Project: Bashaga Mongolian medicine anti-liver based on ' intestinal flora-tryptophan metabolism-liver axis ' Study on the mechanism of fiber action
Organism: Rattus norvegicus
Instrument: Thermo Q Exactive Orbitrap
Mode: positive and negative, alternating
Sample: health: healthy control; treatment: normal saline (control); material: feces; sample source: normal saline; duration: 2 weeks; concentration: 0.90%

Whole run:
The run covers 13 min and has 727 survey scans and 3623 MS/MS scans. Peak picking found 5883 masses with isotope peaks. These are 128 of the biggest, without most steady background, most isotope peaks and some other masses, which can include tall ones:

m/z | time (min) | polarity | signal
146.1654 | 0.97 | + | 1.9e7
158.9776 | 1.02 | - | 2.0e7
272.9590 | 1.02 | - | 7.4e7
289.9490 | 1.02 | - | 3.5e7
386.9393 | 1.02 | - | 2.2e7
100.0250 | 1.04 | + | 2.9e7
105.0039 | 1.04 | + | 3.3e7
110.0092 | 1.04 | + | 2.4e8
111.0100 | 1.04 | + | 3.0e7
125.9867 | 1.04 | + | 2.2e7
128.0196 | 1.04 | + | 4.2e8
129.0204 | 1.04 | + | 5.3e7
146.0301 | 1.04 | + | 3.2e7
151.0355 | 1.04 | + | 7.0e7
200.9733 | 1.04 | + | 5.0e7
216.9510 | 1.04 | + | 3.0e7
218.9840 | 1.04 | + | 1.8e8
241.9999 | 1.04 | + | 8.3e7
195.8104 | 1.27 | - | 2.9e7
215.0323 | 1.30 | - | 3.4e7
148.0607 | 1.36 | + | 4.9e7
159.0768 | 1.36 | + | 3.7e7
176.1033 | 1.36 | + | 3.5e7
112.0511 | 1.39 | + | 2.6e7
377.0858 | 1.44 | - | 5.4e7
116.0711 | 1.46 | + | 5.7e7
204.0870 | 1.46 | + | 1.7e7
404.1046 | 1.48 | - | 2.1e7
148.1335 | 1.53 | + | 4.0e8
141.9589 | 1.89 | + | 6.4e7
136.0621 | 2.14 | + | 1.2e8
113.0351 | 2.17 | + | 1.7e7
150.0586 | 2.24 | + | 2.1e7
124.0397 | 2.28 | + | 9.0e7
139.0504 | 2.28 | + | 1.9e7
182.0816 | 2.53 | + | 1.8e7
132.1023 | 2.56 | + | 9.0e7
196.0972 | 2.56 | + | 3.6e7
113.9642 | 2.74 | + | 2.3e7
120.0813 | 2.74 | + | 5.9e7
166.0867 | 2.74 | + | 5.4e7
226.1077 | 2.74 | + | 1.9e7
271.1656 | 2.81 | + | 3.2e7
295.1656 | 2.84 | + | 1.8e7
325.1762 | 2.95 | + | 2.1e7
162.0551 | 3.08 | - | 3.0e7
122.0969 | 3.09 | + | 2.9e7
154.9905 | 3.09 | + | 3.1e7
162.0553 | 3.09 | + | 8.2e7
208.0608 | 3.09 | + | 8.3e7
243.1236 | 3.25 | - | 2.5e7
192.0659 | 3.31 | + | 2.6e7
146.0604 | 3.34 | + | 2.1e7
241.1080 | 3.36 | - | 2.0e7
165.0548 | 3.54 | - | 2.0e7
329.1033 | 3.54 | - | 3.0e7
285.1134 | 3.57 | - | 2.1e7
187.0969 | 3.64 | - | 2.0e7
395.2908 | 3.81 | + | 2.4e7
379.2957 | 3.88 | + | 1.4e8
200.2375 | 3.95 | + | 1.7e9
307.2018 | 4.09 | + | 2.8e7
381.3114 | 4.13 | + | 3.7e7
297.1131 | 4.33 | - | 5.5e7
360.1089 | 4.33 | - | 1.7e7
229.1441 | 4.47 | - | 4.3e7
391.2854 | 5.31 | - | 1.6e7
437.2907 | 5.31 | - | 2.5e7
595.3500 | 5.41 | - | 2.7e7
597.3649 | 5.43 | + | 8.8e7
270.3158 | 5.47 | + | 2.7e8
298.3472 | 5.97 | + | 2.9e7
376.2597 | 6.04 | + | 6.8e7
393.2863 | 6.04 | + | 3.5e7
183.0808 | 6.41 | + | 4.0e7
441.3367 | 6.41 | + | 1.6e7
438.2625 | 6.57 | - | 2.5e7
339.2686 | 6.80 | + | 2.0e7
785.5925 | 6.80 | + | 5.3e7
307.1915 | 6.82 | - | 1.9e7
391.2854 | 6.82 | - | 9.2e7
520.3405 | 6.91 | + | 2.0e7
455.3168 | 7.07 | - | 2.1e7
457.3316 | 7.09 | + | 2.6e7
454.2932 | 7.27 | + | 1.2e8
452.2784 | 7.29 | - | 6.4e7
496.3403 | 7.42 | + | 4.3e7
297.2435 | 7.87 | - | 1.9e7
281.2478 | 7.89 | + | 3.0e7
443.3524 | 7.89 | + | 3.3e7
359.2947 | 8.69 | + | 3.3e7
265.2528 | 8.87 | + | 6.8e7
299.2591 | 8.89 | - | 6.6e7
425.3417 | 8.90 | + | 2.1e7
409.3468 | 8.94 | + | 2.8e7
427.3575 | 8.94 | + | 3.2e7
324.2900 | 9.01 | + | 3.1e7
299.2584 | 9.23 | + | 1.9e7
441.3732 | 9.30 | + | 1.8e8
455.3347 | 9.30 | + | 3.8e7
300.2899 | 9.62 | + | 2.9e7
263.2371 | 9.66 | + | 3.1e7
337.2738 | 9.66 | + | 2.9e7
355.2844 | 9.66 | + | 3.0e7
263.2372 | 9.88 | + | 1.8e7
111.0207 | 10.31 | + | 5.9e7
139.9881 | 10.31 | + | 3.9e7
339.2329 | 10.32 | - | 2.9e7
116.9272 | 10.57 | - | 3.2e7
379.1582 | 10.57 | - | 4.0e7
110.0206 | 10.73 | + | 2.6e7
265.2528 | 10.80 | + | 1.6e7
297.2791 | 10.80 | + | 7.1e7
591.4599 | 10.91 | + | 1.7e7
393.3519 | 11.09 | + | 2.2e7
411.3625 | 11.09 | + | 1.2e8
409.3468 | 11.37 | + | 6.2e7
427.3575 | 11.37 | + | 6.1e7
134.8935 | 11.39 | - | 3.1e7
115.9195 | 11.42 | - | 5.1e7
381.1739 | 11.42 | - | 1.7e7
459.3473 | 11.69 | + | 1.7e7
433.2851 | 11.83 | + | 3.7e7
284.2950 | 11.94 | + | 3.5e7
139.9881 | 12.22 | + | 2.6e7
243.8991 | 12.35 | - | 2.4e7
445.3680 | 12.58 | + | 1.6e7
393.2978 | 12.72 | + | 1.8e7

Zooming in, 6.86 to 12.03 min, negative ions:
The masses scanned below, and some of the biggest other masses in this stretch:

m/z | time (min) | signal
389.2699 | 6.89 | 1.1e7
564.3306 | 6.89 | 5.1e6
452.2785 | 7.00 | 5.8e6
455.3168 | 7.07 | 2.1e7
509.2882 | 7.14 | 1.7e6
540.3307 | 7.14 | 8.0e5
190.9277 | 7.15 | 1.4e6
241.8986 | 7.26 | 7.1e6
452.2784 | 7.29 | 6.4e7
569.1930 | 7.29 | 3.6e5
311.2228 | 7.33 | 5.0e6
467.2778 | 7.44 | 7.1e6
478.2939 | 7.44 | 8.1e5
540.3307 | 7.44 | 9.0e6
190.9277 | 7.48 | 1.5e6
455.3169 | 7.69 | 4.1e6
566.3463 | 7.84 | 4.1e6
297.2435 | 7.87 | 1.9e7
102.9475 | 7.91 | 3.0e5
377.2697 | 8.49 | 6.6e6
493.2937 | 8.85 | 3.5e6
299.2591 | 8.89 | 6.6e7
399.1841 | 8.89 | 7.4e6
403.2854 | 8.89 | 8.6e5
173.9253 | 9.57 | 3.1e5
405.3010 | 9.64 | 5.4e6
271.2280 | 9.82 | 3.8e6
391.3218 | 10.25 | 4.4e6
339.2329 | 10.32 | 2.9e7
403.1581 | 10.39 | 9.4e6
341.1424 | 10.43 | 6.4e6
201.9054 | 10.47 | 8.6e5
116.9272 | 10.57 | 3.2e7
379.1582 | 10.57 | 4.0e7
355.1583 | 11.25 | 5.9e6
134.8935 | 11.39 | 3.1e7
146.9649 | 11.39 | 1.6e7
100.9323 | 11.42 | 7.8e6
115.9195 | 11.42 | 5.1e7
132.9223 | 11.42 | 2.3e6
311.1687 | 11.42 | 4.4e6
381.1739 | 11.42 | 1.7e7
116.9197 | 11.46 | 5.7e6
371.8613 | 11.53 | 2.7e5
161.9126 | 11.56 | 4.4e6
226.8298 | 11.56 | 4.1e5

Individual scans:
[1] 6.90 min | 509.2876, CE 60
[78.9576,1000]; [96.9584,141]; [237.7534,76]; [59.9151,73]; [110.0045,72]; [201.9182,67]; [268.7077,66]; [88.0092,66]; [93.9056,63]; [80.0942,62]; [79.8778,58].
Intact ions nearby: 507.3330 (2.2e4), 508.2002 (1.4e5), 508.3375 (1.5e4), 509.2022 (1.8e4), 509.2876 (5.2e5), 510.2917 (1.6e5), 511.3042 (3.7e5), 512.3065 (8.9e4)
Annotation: Best ion formula, uncertain: C24H46O9P-. This scan alone may not settle the call.

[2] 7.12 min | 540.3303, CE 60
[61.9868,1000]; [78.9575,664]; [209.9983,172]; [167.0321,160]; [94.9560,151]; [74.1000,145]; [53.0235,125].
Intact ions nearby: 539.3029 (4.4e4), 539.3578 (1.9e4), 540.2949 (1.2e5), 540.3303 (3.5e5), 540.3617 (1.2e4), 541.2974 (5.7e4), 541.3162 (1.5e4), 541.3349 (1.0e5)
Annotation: Best ion formula, uncertain: C25H51NO9P-. This scan alone may not settle the call. Some main peaks are unassigned, so the spectrum may be mixed.

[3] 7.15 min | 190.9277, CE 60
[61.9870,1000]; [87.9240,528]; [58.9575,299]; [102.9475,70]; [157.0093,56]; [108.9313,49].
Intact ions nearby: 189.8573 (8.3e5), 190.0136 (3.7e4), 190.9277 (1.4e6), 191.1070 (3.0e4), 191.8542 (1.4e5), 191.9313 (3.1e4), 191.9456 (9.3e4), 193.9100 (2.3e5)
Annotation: Reads as inorganic or metal-containing ion. Estimated probability 0.80.

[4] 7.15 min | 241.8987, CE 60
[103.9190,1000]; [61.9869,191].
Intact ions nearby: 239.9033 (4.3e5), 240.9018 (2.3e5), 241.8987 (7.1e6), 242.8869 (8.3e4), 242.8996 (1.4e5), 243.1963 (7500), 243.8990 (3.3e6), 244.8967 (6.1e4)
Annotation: Reads as inorganic or metal-containing ion. Estimated probability 0.65.

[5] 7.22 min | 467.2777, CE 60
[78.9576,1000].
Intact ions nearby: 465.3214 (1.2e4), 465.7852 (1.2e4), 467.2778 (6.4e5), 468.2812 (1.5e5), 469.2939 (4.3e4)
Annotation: Best ion formula, uncertain: C22H44O8P-.

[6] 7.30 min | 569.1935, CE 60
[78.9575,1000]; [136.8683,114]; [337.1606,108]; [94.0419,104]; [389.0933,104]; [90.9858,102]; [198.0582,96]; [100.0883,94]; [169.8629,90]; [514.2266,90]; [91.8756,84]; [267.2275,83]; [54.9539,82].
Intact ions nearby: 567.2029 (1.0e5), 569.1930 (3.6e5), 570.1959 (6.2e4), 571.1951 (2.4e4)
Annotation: Low-mass fragments fit 100.0883 C4H10N3-, 94.0419 C4H4N3-.

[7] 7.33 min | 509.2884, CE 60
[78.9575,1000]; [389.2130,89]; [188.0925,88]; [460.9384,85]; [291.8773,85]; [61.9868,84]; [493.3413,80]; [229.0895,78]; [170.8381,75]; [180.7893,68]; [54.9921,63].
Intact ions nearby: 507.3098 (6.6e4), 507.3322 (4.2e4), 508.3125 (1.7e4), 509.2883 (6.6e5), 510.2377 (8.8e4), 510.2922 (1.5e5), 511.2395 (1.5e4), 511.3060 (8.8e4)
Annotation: Best ion formula, uncertain: C24H46O9P-. Some main peaks are unassigned, so the spectrum may be mixed.

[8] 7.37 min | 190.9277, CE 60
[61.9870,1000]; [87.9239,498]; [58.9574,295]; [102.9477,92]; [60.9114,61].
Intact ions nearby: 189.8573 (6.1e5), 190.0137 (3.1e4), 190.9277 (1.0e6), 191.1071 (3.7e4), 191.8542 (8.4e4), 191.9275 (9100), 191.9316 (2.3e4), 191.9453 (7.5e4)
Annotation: Reads as inorganic or metal-containing ion. Estimated probability 0.80.

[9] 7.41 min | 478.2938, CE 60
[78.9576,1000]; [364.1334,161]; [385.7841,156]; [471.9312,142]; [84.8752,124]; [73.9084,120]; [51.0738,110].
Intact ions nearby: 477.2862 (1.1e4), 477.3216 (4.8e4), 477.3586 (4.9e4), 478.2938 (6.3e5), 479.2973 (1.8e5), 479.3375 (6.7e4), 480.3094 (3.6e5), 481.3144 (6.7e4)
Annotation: Best ion formula, uncertain: C23H45NO7P-. This scan alone may not settle the call.

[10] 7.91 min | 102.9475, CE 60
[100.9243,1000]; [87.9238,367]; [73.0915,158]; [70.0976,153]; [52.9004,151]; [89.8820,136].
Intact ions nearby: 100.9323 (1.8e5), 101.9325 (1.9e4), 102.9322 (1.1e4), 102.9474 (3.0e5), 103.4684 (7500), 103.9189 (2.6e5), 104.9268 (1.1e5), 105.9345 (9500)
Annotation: Reads as inorganic or metal-containing ion. Estimated probability 0.65.

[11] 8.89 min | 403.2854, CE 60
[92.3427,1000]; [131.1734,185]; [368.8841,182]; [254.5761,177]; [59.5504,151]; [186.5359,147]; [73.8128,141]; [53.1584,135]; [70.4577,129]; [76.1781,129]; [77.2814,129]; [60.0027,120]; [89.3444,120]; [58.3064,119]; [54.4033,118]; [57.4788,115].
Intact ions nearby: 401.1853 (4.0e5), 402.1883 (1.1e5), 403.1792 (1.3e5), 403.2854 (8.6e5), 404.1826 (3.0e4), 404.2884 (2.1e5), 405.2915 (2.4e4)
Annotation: Best ion formula, uncertain: C25H39O4-. This ion alone may not settle the call. Some main peaks are unassigned, so the spectrum may be mixed.

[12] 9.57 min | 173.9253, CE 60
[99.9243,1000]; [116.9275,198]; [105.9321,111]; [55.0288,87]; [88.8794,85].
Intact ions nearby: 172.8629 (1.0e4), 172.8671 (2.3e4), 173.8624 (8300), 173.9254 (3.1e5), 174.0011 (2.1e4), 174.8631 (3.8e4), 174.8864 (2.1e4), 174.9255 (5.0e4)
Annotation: Reads as inorganic or metal-containing ion. Estimated probability 0.65.

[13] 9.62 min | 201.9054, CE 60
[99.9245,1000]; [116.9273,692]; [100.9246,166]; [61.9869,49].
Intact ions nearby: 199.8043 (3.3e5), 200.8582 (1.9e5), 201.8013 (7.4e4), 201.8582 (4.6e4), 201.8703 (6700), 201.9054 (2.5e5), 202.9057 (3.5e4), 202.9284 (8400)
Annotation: Reads as inorganic or metal-containing ion. Estimated probability 0.80.

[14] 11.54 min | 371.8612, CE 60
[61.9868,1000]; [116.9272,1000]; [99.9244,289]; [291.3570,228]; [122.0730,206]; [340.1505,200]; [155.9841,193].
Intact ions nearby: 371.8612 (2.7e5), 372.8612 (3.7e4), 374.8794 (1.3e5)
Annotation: Reads as inorganic or metal-containing ion. Estimated probability 0.65.

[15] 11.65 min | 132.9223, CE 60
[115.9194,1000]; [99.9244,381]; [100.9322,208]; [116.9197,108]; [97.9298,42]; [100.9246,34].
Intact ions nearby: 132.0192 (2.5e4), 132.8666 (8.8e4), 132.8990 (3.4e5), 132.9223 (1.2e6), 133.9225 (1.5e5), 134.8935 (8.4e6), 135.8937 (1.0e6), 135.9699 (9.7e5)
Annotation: Reads as inorganic or metal-containing ion. Estimated probability 0.80.

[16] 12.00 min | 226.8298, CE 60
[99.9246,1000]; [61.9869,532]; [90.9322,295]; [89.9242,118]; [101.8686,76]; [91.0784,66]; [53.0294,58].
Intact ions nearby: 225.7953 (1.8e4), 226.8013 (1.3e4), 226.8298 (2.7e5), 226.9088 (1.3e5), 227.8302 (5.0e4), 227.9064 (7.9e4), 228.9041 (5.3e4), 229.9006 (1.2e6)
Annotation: Reads as inorganic or metal-containing ion. Estimated probability 0.80.

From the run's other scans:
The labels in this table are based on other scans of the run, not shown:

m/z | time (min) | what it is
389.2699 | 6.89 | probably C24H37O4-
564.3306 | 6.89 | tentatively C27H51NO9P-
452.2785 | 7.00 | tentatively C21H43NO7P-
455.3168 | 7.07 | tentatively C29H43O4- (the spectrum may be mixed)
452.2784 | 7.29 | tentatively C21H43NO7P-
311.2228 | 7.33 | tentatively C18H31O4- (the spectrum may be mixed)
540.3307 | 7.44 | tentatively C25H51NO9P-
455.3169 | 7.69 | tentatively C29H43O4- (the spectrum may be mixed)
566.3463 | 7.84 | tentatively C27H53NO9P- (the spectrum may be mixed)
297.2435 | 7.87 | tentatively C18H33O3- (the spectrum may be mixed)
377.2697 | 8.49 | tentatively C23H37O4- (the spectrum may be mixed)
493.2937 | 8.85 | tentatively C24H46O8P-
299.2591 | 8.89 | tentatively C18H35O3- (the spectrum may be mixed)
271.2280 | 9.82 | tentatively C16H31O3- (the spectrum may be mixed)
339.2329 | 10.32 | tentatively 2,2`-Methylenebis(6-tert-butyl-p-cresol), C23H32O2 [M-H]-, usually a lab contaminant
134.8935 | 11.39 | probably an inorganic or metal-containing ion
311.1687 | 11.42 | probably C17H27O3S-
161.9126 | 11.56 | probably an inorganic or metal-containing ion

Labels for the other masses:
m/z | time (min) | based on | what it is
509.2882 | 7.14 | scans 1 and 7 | tentatively C24H46O9P-
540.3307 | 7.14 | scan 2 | tentatively C25H51NO9P- (the spectrum may be mixed)
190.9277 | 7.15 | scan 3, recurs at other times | probably an inorganic or metal-containing ion (perhaps background, or a peak's tail)
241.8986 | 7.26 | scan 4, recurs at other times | probably an inorganic or metal-containing ion (perhaps background, or a peak's tail)
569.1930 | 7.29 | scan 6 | unassigned
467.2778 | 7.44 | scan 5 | tentatively C22H44O8P-
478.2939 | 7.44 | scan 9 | tentatively C23H45NO7P-
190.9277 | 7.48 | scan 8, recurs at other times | probably an inorganic or metal-containing ion (perhaps background, or a peak's tail)
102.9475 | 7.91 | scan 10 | probably an inorganic or metal-containing ion
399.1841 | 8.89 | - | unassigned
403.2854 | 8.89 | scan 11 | tentatively C25H39O4- (the spectrum may be mixed)
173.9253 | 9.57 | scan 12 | probably an inorganic or metal-containing ion
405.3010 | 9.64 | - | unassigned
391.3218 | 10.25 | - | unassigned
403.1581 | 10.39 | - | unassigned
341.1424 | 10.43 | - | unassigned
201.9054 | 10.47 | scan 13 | probably an inorganic or metal-containing ion
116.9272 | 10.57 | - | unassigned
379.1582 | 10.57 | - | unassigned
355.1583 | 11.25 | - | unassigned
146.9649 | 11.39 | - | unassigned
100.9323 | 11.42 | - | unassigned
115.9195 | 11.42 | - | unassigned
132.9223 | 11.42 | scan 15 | probably an inorganic or metal-containing ion
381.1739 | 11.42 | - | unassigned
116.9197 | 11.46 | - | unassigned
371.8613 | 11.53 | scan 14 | probably an inorganic or metal-containing ion
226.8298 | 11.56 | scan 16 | probably an inorganic or metal-containing ion